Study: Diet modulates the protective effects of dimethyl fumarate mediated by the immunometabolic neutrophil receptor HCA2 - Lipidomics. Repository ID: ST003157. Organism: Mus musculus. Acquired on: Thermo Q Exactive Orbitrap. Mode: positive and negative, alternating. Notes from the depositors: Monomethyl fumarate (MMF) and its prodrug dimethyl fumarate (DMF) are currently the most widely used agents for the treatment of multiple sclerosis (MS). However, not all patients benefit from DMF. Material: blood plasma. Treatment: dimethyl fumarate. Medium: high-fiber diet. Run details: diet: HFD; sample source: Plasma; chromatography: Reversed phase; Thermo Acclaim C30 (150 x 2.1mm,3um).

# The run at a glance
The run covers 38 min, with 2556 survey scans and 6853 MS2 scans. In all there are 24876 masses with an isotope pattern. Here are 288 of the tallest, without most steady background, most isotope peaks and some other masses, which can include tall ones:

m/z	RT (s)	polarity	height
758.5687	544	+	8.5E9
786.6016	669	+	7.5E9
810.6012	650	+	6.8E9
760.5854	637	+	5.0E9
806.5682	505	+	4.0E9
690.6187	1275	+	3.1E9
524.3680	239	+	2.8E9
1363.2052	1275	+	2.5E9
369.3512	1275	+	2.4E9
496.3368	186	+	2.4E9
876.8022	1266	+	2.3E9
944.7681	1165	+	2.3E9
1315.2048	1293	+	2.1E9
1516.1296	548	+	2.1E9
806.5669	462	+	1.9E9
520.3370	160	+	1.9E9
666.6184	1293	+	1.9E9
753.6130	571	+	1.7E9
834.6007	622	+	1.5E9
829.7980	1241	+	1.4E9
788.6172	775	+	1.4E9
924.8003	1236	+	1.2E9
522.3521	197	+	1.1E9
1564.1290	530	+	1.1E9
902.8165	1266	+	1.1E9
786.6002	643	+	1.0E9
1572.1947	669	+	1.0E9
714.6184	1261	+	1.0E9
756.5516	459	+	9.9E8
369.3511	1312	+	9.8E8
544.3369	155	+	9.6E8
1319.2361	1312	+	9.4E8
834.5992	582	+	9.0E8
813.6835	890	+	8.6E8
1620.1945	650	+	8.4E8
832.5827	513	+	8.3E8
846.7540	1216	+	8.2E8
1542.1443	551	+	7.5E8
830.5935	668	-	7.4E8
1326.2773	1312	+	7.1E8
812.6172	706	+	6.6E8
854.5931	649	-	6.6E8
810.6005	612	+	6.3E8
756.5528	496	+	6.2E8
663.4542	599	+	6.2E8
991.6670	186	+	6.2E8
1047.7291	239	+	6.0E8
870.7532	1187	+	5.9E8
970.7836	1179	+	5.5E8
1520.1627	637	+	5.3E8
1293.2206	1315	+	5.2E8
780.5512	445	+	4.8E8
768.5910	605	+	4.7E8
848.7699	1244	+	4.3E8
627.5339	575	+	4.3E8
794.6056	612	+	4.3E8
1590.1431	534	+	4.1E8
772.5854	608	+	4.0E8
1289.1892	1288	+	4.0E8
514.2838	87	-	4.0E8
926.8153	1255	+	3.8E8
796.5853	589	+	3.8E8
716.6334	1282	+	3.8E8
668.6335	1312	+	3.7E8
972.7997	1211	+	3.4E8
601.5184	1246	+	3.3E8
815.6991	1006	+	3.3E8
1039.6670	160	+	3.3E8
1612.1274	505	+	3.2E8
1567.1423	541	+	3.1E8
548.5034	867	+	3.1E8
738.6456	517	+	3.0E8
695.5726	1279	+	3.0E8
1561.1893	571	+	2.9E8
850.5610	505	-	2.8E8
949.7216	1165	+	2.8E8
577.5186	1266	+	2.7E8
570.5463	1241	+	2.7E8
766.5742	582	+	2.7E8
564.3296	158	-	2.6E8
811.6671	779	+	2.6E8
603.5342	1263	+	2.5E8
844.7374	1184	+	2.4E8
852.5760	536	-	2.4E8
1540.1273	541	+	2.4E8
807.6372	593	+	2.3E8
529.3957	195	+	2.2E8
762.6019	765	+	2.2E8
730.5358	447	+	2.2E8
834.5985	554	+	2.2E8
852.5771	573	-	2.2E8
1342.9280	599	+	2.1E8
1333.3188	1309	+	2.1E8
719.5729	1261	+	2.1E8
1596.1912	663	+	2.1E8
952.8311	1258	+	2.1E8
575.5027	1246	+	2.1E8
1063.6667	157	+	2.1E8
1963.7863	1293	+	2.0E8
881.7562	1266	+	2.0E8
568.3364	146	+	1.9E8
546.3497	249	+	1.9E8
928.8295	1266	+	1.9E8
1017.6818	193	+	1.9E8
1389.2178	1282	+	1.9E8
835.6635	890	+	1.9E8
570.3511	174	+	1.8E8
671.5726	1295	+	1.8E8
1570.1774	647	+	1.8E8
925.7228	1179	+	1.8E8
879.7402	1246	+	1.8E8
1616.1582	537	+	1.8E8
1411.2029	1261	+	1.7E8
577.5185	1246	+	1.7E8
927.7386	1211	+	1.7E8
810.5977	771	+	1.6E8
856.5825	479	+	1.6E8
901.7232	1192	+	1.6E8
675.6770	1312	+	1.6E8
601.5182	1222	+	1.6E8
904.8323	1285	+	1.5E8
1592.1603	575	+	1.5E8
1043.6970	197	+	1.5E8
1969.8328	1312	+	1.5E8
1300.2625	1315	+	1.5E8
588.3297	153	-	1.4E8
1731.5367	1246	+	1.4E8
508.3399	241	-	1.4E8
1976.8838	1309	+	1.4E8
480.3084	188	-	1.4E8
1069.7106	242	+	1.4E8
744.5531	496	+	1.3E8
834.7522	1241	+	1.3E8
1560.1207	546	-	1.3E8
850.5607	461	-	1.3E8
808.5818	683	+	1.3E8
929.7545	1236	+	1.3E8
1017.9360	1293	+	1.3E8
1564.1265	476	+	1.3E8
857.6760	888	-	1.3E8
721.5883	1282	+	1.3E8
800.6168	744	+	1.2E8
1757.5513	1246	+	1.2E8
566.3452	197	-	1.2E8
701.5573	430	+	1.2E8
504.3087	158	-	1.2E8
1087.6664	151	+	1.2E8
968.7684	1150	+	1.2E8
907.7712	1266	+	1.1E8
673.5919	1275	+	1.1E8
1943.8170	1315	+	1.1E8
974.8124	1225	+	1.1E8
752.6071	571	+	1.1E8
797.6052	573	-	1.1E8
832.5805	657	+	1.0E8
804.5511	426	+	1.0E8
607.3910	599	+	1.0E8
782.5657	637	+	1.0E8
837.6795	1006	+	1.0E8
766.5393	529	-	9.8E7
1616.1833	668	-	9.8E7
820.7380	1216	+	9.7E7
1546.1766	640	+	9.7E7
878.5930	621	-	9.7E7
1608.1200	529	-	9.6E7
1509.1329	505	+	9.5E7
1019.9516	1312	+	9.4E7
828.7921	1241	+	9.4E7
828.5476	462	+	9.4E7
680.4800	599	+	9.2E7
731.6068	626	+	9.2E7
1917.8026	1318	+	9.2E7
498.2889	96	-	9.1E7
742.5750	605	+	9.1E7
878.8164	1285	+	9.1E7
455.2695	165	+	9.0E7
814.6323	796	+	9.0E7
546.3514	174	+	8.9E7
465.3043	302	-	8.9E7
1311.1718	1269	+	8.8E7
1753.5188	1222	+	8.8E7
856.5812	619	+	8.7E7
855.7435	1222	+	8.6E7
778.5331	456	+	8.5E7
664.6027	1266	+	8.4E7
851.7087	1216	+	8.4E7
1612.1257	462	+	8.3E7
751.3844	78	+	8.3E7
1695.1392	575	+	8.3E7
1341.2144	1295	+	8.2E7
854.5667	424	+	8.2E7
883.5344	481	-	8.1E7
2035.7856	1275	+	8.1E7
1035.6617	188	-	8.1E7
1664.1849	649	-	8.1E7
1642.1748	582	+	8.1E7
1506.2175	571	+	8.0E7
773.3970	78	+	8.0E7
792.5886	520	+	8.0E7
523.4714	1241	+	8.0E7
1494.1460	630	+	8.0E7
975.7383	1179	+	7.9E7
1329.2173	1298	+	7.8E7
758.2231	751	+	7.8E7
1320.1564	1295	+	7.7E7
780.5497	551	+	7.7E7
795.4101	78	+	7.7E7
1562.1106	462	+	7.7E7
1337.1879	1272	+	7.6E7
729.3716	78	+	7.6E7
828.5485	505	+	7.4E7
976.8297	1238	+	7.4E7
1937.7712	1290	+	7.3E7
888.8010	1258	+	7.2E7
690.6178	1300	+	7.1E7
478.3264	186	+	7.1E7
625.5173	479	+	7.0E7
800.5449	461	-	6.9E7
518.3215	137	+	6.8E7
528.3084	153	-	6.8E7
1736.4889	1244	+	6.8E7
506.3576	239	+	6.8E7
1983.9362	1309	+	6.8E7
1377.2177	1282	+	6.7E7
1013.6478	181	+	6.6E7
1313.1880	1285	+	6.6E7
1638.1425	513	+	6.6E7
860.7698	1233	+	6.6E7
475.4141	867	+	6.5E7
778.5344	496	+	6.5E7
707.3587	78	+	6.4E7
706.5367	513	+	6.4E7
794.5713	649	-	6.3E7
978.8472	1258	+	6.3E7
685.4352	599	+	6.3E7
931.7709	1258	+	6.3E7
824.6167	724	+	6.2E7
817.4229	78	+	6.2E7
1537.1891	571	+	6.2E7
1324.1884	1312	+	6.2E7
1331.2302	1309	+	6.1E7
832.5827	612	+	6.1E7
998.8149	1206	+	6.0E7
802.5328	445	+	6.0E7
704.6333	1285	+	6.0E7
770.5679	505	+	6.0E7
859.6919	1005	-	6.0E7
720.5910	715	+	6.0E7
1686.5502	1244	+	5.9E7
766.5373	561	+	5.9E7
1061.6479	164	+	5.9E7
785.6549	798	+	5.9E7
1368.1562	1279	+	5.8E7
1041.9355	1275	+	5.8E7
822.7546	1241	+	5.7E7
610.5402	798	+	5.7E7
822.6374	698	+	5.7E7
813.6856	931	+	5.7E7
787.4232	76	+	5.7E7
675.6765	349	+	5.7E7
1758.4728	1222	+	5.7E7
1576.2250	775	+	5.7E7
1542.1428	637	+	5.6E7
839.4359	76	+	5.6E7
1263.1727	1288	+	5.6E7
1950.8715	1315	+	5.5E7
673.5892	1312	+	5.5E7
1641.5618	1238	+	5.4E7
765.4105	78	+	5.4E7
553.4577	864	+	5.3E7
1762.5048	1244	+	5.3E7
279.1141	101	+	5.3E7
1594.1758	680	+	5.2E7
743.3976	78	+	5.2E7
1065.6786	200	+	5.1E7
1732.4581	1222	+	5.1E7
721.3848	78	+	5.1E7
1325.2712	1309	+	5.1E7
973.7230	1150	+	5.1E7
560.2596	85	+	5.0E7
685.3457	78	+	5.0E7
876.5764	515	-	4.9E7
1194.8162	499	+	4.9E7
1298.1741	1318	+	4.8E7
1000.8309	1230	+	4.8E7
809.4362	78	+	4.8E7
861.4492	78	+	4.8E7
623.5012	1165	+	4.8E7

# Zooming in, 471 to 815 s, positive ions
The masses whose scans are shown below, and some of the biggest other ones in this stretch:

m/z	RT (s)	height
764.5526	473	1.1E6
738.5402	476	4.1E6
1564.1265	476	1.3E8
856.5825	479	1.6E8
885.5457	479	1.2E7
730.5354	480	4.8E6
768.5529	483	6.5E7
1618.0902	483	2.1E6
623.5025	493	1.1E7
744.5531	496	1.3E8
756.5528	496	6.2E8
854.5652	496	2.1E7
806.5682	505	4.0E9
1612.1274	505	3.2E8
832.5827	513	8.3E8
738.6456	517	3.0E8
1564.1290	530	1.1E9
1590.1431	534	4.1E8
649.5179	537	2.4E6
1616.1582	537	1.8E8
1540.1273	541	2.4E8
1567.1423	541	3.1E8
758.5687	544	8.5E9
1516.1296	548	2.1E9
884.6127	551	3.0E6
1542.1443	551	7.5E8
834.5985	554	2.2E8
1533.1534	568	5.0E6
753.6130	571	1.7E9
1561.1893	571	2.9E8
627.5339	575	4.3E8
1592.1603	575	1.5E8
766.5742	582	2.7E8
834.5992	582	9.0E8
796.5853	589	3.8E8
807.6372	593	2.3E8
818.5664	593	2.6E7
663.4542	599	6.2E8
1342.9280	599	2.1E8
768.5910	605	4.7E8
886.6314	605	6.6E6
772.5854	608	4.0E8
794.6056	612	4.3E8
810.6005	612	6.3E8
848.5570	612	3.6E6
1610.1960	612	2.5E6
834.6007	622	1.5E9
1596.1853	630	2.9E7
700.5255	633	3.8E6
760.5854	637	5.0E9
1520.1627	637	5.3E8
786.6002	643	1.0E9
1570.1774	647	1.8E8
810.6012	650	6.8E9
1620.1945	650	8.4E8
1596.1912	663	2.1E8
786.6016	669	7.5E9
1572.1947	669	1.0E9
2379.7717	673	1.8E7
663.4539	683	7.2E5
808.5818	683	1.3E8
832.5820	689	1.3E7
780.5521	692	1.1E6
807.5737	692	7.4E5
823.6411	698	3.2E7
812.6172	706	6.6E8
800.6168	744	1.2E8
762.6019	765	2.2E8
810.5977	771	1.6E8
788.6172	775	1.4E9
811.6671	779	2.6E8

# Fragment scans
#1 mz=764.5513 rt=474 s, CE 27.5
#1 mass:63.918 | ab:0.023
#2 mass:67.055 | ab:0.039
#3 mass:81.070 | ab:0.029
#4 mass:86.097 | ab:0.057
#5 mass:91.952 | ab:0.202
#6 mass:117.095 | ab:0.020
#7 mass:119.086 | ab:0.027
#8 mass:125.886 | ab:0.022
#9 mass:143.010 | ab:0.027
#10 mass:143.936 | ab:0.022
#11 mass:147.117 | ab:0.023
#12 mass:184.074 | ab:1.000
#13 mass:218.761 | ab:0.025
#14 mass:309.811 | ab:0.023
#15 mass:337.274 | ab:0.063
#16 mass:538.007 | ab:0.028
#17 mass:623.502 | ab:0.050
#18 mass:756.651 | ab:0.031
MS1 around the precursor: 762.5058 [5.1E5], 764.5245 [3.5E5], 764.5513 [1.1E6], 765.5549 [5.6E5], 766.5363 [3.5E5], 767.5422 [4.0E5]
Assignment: A weak lead: PC O-36:6, C44H78NO7P, [M+H]+. Confidence 0.70.
Annotated peaks: 337.274 C21H37O3+ | 184.074 C5H15NO4P+ | 86.097 C5H12N+

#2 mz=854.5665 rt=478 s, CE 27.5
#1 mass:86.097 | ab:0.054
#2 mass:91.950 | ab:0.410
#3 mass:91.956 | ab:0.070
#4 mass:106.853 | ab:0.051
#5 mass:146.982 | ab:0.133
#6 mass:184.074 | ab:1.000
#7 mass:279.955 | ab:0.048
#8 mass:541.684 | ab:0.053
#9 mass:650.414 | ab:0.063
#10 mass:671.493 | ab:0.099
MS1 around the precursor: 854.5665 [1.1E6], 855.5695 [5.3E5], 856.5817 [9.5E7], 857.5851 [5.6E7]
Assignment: Best ion formula, uncertain: C48H82NNaO8P+. Confidence 0.85.
Annotated peaks: 650.414 C34H62NNaO7P+ | 146.982 C2H5NaO4P+ | 86.097 C5H12N+

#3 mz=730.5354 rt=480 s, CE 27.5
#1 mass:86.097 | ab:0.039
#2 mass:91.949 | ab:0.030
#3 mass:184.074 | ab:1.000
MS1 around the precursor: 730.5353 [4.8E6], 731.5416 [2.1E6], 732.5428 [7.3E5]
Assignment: Best ion formula, uncertain: C40H77NO8P+. Confidence 0.87.
Annotated peaks: 184.074 C5H15NO4P+

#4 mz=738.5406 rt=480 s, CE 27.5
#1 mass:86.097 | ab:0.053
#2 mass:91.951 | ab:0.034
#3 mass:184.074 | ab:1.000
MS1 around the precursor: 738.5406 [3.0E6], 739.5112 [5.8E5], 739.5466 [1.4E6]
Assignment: C42H77NO7P+; most likely C42H76NO7P as [M+H]+. No structure assigned. Confidence 0.79.
Annotated peaks: 184.074 C5H15NO4P+ | 86.097 C5H12N+

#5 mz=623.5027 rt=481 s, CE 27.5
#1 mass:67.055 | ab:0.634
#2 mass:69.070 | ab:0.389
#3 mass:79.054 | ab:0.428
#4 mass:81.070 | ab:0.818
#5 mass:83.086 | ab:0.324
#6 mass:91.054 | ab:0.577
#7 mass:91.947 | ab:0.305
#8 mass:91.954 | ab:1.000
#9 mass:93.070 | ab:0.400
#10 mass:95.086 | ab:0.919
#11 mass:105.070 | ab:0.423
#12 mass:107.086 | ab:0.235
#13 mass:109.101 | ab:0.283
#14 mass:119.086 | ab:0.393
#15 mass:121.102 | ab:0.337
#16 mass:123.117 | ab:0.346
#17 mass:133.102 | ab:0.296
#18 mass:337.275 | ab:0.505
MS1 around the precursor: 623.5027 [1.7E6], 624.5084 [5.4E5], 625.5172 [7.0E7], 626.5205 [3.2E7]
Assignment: Composition C41H67O4+; not identified further. Confidence 0.96. Class: Glycerolipids. This scan alone may not settle the call.
Annotated peaks: 337.275 C21H37O3+ | 133.102 C10H13+ | 123.117 C9H15+ | 121.102 C9H13+ | 119.086 C9H11+ | 109.101 C8H13+ | 107.086 C8H11+ | 105.070 C8H9+ | 95.086 C7H11+ | 93.070 C7H9+ | 91.054 C7H7+ | 83.086 C6H11+ | 81.070 C6H9+ | 79.054 C6H7+ | 69.070 C5H9+ | 67.055 C5H7+

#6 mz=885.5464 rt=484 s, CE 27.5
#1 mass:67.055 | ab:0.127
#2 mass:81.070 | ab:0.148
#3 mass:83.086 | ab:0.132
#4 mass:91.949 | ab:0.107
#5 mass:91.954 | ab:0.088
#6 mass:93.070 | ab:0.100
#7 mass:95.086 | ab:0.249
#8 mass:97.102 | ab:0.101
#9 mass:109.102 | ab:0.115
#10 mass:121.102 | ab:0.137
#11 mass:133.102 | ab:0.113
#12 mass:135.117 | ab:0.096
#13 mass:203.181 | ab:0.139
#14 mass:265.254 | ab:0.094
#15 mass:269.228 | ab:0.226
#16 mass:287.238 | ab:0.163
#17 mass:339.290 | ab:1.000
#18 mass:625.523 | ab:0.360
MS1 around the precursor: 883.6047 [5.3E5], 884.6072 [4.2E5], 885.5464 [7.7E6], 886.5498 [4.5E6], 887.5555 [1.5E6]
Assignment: C47H82O13P+; most likely C47H81O13P as [M+H]+. No structure assigned. Confidence 0.96.
Annotated peaks: 339.290 C21H39O3+ | 287.238 C20H31O+ | 269.228 C20H29+ | 265.254 C18H33O+ | 203.181 C15H23+ | 135.117 C10H15+ | 133.102 C10H13+ | 121.102 C9H13+ | 109.102 C8H13+ | 97.102 C7H13+ | 95.086 C7H11+ | 93.070 C7H9+ | 83.086 C6H11+ | 81.070 C6H9+ | 67.055 C5H7+

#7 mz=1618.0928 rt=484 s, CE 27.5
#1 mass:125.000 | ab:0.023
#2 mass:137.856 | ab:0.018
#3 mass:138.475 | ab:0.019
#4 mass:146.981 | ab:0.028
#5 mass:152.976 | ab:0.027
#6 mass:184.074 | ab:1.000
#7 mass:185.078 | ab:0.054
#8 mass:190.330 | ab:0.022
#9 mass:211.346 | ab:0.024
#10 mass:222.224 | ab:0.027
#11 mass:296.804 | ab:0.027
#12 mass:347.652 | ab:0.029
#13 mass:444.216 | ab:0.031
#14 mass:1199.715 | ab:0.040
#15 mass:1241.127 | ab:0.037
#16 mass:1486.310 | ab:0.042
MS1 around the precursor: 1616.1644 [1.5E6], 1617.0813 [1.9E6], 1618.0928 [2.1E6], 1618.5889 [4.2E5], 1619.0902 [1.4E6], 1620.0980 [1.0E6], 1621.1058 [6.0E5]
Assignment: Likely the lipid PC 36:4;O (C44H80NO9P, [2M+Na]+). Another ion of the same compound would help confirm this. Confidence 0.78.

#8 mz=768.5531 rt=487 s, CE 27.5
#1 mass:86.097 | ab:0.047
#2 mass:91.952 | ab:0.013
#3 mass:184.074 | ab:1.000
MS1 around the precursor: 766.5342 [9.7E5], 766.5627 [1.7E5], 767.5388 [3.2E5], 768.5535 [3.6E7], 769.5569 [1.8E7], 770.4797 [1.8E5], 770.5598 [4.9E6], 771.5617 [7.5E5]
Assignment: C43H79NO8P+; most likely C43H78NO8P as [M+H]+. No structure assigned. Confidence 0.87.
Annotated peaks: 184.074 C5H15NO4P+ | 86.097 C5H12N+

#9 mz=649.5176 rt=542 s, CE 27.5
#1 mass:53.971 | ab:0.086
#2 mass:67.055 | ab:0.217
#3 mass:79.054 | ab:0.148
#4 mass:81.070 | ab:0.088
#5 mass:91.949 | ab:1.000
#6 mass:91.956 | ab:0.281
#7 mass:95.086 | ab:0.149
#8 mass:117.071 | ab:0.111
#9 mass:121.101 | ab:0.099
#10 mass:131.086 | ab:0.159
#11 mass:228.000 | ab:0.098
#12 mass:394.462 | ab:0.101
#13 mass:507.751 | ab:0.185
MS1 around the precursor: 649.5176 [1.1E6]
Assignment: Best ion formula, uncertain: C41H70NaO4+. Another ion of the same compound would help confirm this. Some main peaks are unassigned, so the spectrum may be mixed.

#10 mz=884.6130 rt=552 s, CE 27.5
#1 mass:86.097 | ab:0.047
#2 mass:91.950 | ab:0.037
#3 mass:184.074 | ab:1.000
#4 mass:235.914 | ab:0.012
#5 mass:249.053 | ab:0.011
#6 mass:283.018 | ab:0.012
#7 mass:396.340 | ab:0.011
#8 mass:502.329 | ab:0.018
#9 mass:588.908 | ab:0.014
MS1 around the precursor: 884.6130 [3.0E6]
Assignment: Fragments are those of a phosphatidylcholine. Mass fits PC 44:9, C52H86NO8P, as [M+H]+.
Annotated peaks: 184.074 C5H15NO4P+ | 86.097 C5H12N+

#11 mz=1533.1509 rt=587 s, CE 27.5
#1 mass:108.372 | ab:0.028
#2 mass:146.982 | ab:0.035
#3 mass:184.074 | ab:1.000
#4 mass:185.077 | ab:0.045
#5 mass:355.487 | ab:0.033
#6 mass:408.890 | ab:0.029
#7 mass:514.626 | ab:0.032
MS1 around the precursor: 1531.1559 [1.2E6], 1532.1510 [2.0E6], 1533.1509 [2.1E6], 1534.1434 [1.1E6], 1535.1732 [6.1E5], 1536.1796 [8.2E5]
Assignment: Lipid PC 34:2 (C42H80NO8P, [2M+NH4]+); chains and positions are not fixed. Another ion of the same compound would help confirm this. Confidence 0.92.
Annotated peaks: 184.074 C5H15NO4P+

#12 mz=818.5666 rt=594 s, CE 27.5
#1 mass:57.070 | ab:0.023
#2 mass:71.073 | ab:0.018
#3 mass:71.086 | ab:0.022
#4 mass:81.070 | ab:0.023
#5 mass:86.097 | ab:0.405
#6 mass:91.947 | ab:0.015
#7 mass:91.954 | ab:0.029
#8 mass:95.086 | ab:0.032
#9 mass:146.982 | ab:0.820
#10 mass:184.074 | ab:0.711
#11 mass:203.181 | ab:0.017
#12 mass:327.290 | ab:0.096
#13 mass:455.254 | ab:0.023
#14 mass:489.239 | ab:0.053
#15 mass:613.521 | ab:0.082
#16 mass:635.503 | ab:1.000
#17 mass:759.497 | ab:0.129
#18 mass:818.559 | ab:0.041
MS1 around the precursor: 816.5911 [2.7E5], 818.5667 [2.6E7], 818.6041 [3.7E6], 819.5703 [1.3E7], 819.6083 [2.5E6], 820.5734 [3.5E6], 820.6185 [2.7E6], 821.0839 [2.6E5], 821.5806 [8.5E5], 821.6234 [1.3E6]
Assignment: C45H82NNaO8P+; most likely C45H82NO8P as [M+Na]+. No structure assigned. Confidence 0.92.
Annotated peaks: 759.497 C42H73NaO8P+ (C3H9N lost) | 489.239 C25H39NaO6P+ | 327.290 C20H39O3+ | 146.982 C2H5NaO4P+ | 86.097 C5H12N+

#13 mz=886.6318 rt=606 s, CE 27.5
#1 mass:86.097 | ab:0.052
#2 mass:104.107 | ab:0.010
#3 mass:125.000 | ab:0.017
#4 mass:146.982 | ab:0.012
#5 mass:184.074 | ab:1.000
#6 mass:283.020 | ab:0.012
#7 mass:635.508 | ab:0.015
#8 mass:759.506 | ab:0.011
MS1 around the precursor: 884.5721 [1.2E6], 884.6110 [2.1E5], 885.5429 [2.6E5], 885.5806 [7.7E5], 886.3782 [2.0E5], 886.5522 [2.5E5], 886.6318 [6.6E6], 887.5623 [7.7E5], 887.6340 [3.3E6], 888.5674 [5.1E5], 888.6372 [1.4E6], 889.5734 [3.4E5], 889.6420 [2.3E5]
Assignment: PC 44:8, C52H88NO8P, [M+H]+; phosphatidylcholine by its class-specific fragments.
Annotated peaks: 184.074 C5H15NO4P+ | 86.097 C5H12N+

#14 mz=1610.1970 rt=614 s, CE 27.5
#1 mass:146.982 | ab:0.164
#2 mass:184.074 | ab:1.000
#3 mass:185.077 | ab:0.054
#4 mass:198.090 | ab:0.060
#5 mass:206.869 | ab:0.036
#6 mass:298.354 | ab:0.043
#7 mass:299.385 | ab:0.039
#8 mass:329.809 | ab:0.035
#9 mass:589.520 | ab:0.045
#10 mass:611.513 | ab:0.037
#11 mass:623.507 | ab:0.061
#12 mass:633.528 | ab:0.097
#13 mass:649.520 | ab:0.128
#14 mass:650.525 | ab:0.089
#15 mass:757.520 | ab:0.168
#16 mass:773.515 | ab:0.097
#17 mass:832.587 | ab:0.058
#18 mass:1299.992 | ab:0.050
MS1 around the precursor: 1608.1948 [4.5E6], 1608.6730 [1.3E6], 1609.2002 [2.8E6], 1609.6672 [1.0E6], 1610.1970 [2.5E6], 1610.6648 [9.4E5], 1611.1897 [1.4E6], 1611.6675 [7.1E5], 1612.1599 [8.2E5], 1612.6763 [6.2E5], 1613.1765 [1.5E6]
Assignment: Likely the lipid PC O-38:5 (C46H84NO7P, [2M+Na]+). Another ion of the same compound would help confirm this. Confidence 0.85.

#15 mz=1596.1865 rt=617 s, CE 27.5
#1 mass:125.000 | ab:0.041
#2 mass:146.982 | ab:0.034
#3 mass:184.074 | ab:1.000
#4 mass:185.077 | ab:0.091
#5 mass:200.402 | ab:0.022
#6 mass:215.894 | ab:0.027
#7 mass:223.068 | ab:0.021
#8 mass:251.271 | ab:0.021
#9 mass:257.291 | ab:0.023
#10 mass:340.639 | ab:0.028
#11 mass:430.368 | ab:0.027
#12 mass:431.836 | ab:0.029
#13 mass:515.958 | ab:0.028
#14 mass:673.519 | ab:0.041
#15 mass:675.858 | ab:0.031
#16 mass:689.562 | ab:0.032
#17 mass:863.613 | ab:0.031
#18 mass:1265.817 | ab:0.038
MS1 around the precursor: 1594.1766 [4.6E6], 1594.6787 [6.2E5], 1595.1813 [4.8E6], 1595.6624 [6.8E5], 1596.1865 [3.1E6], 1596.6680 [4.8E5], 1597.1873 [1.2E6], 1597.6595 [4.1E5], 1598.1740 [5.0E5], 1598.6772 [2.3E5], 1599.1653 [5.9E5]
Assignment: Best ion formula, uncertain: C90H169N2O16P2+.
Annotated peaks: 184.074 C5H15NO4P+

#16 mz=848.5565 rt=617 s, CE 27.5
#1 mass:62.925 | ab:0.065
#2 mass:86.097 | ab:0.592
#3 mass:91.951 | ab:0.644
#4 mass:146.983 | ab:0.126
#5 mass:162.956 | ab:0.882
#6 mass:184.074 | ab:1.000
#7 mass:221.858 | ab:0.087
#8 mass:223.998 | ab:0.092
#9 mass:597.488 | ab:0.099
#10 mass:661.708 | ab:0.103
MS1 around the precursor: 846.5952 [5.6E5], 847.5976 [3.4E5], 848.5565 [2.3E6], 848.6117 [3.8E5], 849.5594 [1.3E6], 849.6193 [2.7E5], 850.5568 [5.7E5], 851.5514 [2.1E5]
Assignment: Lipid PC 38:4 (C46H84NO8P, [M+K]+); chains and positions are not fixed. Another ion of the same compound would help confirm this. Confidence 0.92.
Annotated peaks: 162.956 C2H5KO4P+ | 86.097 C5H12N+

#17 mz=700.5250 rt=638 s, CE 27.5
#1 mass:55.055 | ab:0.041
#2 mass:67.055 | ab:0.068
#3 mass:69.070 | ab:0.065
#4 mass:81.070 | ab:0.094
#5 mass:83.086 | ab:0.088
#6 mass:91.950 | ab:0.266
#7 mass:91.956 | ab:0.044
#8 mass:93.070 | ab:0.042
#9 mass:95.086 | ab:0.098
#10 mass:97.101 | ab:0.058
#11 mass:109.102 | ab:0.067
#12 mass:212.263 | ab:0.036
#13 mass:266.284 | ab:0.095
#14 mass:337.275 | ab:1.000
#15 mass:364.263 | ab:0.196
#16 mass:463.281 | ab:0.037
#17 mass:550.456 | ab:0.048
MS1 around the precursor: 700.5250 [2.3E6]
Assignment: Composition C39H75NO7P+; not identified further. Confidence 1.00.
Annotated peaks: 337.275 C21H37O3+ | 266.284 C18H36N+ | 109.102 C8H13+ | 97.101 C7H13+ | 95.086 C7H11+ | 93.070 C7H9+ | 83.086 C6H11+ | 81.070 C6H9+ | 69.070 C5H9+ | 67.055 C5H7+ | 55.055 C4H7+

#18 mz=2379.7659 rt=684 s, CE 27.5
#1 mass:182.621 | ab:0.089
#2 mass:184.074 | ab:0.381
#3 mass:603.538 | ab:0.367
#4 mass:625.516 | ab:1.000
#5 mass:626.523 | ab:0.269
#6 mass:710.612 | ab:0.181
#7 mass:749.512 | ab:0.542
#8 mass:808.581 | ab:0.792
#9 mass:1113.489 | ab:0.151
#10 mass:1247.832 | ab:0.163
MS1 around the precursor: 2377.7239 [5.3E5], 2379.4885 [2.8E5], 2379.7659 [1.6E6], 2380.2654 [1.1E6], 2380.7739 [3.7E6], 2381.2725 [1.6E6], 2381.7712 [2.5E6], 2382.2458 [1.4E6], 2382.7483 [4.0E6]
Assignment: Reads as multiply charged ion. Another ion of the same compound would help confirm this. Confidence 0.90.

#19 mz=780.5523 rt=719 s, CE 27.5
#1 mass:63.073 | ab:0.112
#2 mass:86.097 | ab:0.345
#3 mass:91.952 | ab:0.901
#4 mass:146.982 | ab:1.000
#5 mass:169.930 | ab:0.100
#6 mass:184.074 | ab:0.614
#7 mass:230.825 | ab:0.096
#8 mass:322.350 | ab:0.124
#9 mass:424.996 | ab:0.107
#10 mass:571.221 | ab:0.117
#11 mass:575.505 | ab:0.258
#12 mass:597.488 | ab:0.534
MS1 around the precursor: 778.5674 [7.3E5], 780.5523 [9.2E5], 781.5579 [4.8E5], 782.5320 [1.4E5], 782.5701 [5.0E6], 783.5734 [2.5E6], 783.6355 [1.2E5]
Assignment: Best ion formula, uncertain: C44H79NO8P+. The call may need more than this one scan. Some main peaks are unassigned, so the spectrum may be mixed.

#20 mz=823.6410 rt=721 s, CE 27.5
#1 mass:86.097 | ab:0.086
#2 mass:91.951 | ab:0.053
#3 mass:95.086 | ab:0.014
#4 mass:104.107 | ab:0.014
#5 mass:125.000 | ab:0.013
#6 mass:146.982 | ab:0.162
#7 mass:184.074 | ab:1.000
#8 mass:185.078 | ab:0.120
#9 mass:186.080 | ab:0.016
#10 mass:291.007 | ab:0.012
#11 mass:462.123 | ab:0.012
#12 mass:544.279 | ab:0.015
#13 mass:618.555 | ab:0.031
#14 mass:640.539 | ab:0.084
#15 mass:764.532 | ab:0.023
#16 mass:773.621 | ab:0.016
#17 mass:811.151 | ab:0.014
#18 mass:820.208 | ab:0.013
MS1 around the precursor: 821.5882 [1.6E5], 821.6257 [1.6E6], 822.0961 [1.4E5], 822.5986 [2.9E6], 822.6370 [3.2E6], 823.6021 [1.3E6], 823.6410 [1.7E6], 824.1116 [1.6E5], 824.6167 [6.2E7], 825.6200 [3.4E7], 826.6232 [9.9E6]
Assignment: Lipid PC O-40:5 (C48H88NO7P, [M+H]+); chains and positions are not fixed. What was isolated is the M+1 isotope of that ion. Confidence 0.90.

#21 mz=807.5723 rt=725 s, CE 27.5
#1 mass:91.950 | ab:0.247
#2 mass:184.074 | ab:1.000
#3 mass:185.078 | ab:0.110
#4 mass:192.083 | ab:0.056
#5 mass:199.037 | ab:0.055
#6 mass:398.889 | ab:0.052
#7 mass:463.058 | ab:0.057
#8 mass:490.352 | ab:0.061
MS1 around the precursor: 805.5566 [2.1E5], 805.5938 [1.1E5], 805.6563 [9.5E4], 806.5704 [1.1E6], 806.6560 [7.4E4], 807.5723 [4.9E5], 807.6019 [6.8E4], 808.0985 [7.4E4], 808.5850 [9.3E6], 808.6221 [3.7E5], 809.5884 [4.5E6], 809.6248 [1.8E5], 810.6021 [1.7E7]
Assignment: Likely the lipid PC 38:6 (C46H80NO8P, [M+H]+). What was isolated is the M+1 isotope of that ion. Confidence 0.72.

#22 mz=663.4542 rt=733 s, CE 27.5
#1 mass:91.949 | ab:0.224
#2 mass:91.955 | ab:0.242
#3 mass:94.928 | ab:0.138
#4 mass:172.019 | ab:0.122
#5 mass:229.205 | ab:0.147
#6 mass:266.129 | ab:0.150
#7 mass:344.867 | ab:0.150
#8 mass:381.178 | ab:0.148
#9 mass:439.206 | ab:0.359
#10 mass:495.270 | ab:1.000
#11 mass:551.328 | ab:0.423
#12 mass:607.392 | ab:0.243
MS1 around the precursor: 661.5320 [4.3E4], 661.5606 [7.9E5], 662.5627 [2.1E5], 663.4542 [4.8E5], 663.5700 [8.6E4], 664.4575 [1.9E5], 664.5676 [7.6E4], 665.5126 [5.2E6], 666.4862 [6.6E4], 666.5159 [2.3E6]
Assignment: Tentatively Tris(2,4-di-tert-butylphenyl)phosphate, CC(C)(C)c1ccc(OP(=O)(Oc2ccc(C(C)(C)C)cc2C(C)(C)C)Oc2ccc(C(C)(C)C)cc2C(C)(C)C)c(C(C)(C)C)c1 (C42H63O4P, [M+H]+). This scan alone may not settle the call. Confidence 0.64.
Chance of each structure for C42H63O4P [M+H]+: Tris(2,4-di-tert-butylphenyl)phosphate, CC(C)(C)c1ccc(OP(=O)(Oc2ccc(C(C)(C)C)cc2C(C)(C)C)Oc2ccc(C(C)(C)C)cc2C(C)(C)C)c(C(C)(C)C)c1, p=64% | tris(3,5-ditert-butylphenyl) phosphate, CC(C)(C)c1cc(OP(=O)(Oc2cc(C(C)(C)C)cc(C(C)(C)C)c2)Oc2cc(C(C)(C)C)cc(C(C)(C)C)c2)cc(C(C)(C)C)c1, p=6% | not listed, p=30%
Annotated peaks: 607.392 C38H56O4P+ (C4H8 lost) | 551.328 C34H48O4P+ | 495.270 C30H40O4P+ | 439.206 C26H32O4P+

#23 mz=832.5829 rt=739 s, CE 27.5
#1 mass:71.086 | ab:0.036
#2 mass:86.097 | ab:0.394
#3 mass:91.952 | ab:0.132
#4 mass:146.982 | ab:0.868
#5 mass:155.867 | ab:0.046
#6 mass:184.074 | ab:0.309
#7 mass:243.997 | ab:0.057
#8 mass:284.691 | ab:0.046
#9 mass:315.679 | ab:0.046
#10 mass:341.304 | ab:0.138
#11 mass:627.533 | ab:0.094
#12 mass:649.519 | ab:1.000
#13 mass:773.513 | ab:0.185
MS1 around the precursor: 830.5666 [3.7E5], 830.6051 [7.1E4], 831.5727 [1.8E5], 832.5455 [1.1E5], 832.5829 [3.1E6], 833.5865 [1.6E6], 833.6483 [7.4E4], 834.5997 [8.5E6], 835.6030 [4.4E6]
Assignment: C46H84NNaO8P+; most likely C46H84NO8P as [M+Na]+. No structure assigned. Confidence 0.96.
Annotated peaks: 773.513 C43H75NaO8P+ (C3H9N lost) | 341.304 C21H41O3+ | 146.982 C2H5NaO4P+ | 86.097 C5H12N+

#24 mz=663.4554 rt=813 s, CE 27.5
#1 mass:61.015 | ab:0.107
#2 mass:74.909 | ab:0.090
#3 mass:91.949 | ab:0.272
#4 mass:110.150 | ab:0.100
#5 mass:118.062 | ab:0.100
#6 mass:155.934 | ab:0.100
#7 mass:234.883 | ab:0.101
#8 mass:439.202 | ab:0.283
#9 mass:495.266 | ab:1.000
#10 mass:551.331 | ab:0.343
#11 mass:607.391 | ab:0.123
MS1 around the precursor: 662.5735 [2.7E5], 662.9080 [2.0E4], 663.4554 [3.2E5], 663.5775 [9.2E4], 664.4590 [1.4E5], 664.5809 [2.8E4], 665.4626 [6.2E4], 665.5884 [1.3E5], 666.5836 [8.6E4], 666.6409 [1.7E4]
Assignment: [M+H]+ of C42H63O4P, probably Tris(2,4-di-tert-butylphenyl)phosphate, CC(C)(C)c1ccc(OP(=O)(Oc2ccc(C(C)(C)C)cc2C(C)(C)C)Oc2ccc(C(C)(C)C)cc2C(C)(C)C)c(C(C)(C)C)c1. Confidence 0.74.
Chance of each structure for C42H63O4P [M+H]+: Tris(2,4-di-tert-butylphenyl)phosphate, CC(C)(C)c1ccc(OP(=O)(Oc2ccc(C(C)(C)C)cc2C(C)(C)C)Oc2ccc(C(C)(C)C)cc2C(C)(C)C)c(C(C)(C)C)c1, p=74% | tris(3,5-ditert-butylphenyl) phosphate, CC(C)(C)c1cc(OP(=O)(Oc2cc(C(C)(C)C)cc(C(C)(C)C)c2)Oc2cc(C(C)(C)C)cc(C(C)(C)C)c2)cc(C(C)(C)C)c1, p=4% | not listed, p=22%
Annotated peaks: 607.391 C38H56O4P+ (C4H8 lost) | 551.331 C34H48O4P+ | 495.266 C30H40O4P+ | 439.202 C26H32O4P+

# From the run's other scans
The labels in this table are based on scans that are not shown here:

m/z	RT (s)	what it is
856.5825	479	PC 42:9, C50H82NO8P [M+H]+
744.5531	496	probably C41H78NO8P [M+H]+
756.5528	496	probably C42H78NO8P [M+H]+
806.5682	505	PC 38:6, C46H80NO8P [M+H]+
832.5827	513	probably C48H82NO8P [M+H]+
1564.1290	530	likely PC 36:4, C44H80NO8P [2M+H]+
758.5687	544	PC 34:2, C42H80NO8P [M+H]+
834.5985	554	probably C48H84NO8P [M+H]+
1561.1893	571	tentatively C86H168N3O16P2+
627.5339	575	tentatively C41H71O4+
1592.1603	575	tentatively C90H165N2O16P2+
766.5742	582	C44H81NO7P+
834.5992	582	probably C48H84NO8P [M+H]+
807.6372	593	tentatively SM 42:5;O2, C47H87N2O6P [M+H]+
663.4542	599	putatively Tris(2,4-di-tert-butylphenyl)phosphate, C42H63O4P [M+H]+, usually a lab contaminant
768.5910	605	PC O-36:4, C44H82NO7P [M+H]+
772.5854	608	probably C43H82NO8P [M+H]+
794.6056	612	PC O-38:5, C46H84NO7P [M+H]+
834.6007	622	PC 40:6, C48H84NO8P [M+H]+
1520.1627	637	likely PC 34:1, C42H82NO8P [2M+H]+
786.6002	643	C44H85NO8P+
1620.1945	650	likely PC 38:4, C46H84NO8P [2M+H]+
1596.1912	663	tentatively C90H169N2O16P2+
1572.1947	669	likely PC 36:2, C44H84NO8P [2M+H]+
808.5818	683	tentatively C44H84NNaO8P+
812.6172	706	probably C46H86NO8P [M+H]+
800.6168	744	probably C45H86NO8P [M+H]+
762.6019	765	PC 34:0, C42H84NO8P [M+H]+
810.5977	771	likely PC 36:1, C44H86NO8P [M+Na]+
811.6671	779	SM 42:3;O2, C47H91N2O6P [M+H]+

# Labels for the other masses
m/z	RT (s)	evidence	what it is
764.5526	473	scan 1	tentatively PC O-36:6, C44H78NO7P [M+H]+
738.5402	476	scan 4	probably C42H76NO7P [M+H]+
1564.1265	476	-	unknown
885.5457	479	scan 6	probably C47H81O13P [M+H]+
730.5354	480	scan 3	tentatively C40H77NO8P+
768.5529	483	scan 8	probably C43H78NO8P [M+H]+
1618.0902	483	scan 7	likely PC 36:4;O, C44H80NO9P [2M+Na]+
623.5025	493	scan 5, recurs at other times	probably C41H67O4+ (perhaps background, or a peak's tail)
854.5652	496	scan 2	tentatively C48H82NNaO8P+
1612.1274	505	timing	probably [2M+H]+ of the molecule that gives 806.5682 (PC 38:6)
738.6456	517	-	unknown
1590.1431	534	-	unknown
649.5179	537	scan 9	tentatively C41H70NaO4+ (the spectrum may be mixed)
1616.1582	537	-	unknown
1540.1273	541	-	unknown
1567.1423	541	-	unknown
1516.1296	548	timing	probably [2M+H]+ of the molecule that gives 758.5687 (PC 34:2)
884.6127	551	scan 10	PC 44:9, C52H86NO8P [M+H]+
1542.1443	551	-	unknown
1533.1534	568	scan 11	likely PC 34:2, C42H80NO8P [2M+NH4]+
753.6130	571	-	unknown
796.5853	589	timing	probably [M+H]+ of the molecule that gives 818.5664 (C45H82NO8P)
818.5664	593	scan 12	probably C45H82NO8P [M+Na]+
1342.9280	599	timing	probably [2M+NH4]+ of the molecule that gives 663.4542 (putatively Tris(2,4-di-tert-butylphenyl)phosphate), usually a lab contaminant
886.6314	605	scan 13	PC 44:8, C52H88NO8P [M+H]+
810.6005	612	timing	probably [M+H]+ of the molecule that gives 848.5570 (likely PC 38:4)
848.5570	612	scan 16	likely PC 38:4, C46H84NO8P [M+K]+
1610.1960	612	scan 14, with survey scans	probably an isotope peak of 1608.1926, and not the ion that its scan alone suggests
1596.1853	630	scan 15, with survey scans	probably an isotope peak of 1594.1763, and not the ion that its scan alone suggests
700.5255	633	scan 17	C39H75NO7P+
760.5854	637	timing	probably [M+H]+ of the molecule that gives 1520.1627 (likely PC 34:1)
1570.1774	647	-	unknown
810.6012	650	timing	probably [M+H]+ of the molecule that gives 1620.1945 (likely PC 38:4)
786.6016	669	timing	probably [M+H]+ of the molecule that gives 1572.1947 (likely PC 36:2)
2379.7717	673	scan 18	probably a multiply charged ion
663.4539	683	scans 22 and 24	likely Tris(2,4-di-tert-butylphenyl)phosphate, C42H63O4P [M+H]+, usually a lab contaminant
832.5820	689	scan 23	probably C46H84NO8P [M+Na]+
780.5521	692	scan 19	tentatively C44H79NO8P+ (the spectrum may be mixed)
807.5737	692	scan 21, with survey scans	probably an isotope peak of 806.5689
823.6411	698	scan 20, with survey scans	probably an isotope peak of 822.6374
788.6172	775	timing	probably [M+H]+ of the molecule that gives 810.5977 (likely PC 36:1)

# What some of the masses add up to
- At 505 s, 2 masses probably come from one molecule, PC 38:6 (C46H80NO8P): 806.5682 [M+H]+ and 1612.1274 [2M+H]+.
- At 544 s, 2 masses probably come from one molecule, PC 34:2 (C42H80NO8P): 758.5687 [M+H]+ and 1516.1296 [2M+H]+.
- At 593 s, 2 masses probably come from one molecule, C45H82NO8P: 818.5664 [M+Na]+ and 796.5853 [M+H]+.
- At 599 s, 2 masses probably come from one molecule, putatively Tris(2,4-di-tert-butylphenyl)phosphate (C42H63O4P), usually a lab contaminant: 663.4542 [M+H]+ and 1342.9280 [2M+NH4]+.
- At 612 s, 2 masses probably come from one molecule, likely PC 38:4 (C46H84NO8P): 848.5570 [M+K]+ and 810.6005 [M+H]+.
- At 637 s, 2 masses probably come from one molecule, likely PC 34:1 (C42H82NO8P): 1520.1627 [2M+H]+ and 760.5854 [M+H]+.
- At 650 s, 2 masses probably come from one molecule, likely PC 38:4 (C46H84NO8P): 1620.1945 [2M+H]+ and 810.6012 [M+H]+.
- At 669 s, 2 masses probably come from one molecule, likely PC 36:2 (C44H84NO8P): 1572.1947 [2M+H]+ and 786.6016 [M+H]+.
- At 771 s, 2 masses probably come from one molecule, likely PC 36:1 (C44H86NO8P): 810.5977 [M+Na]+ and 788.6172 [M+H]+.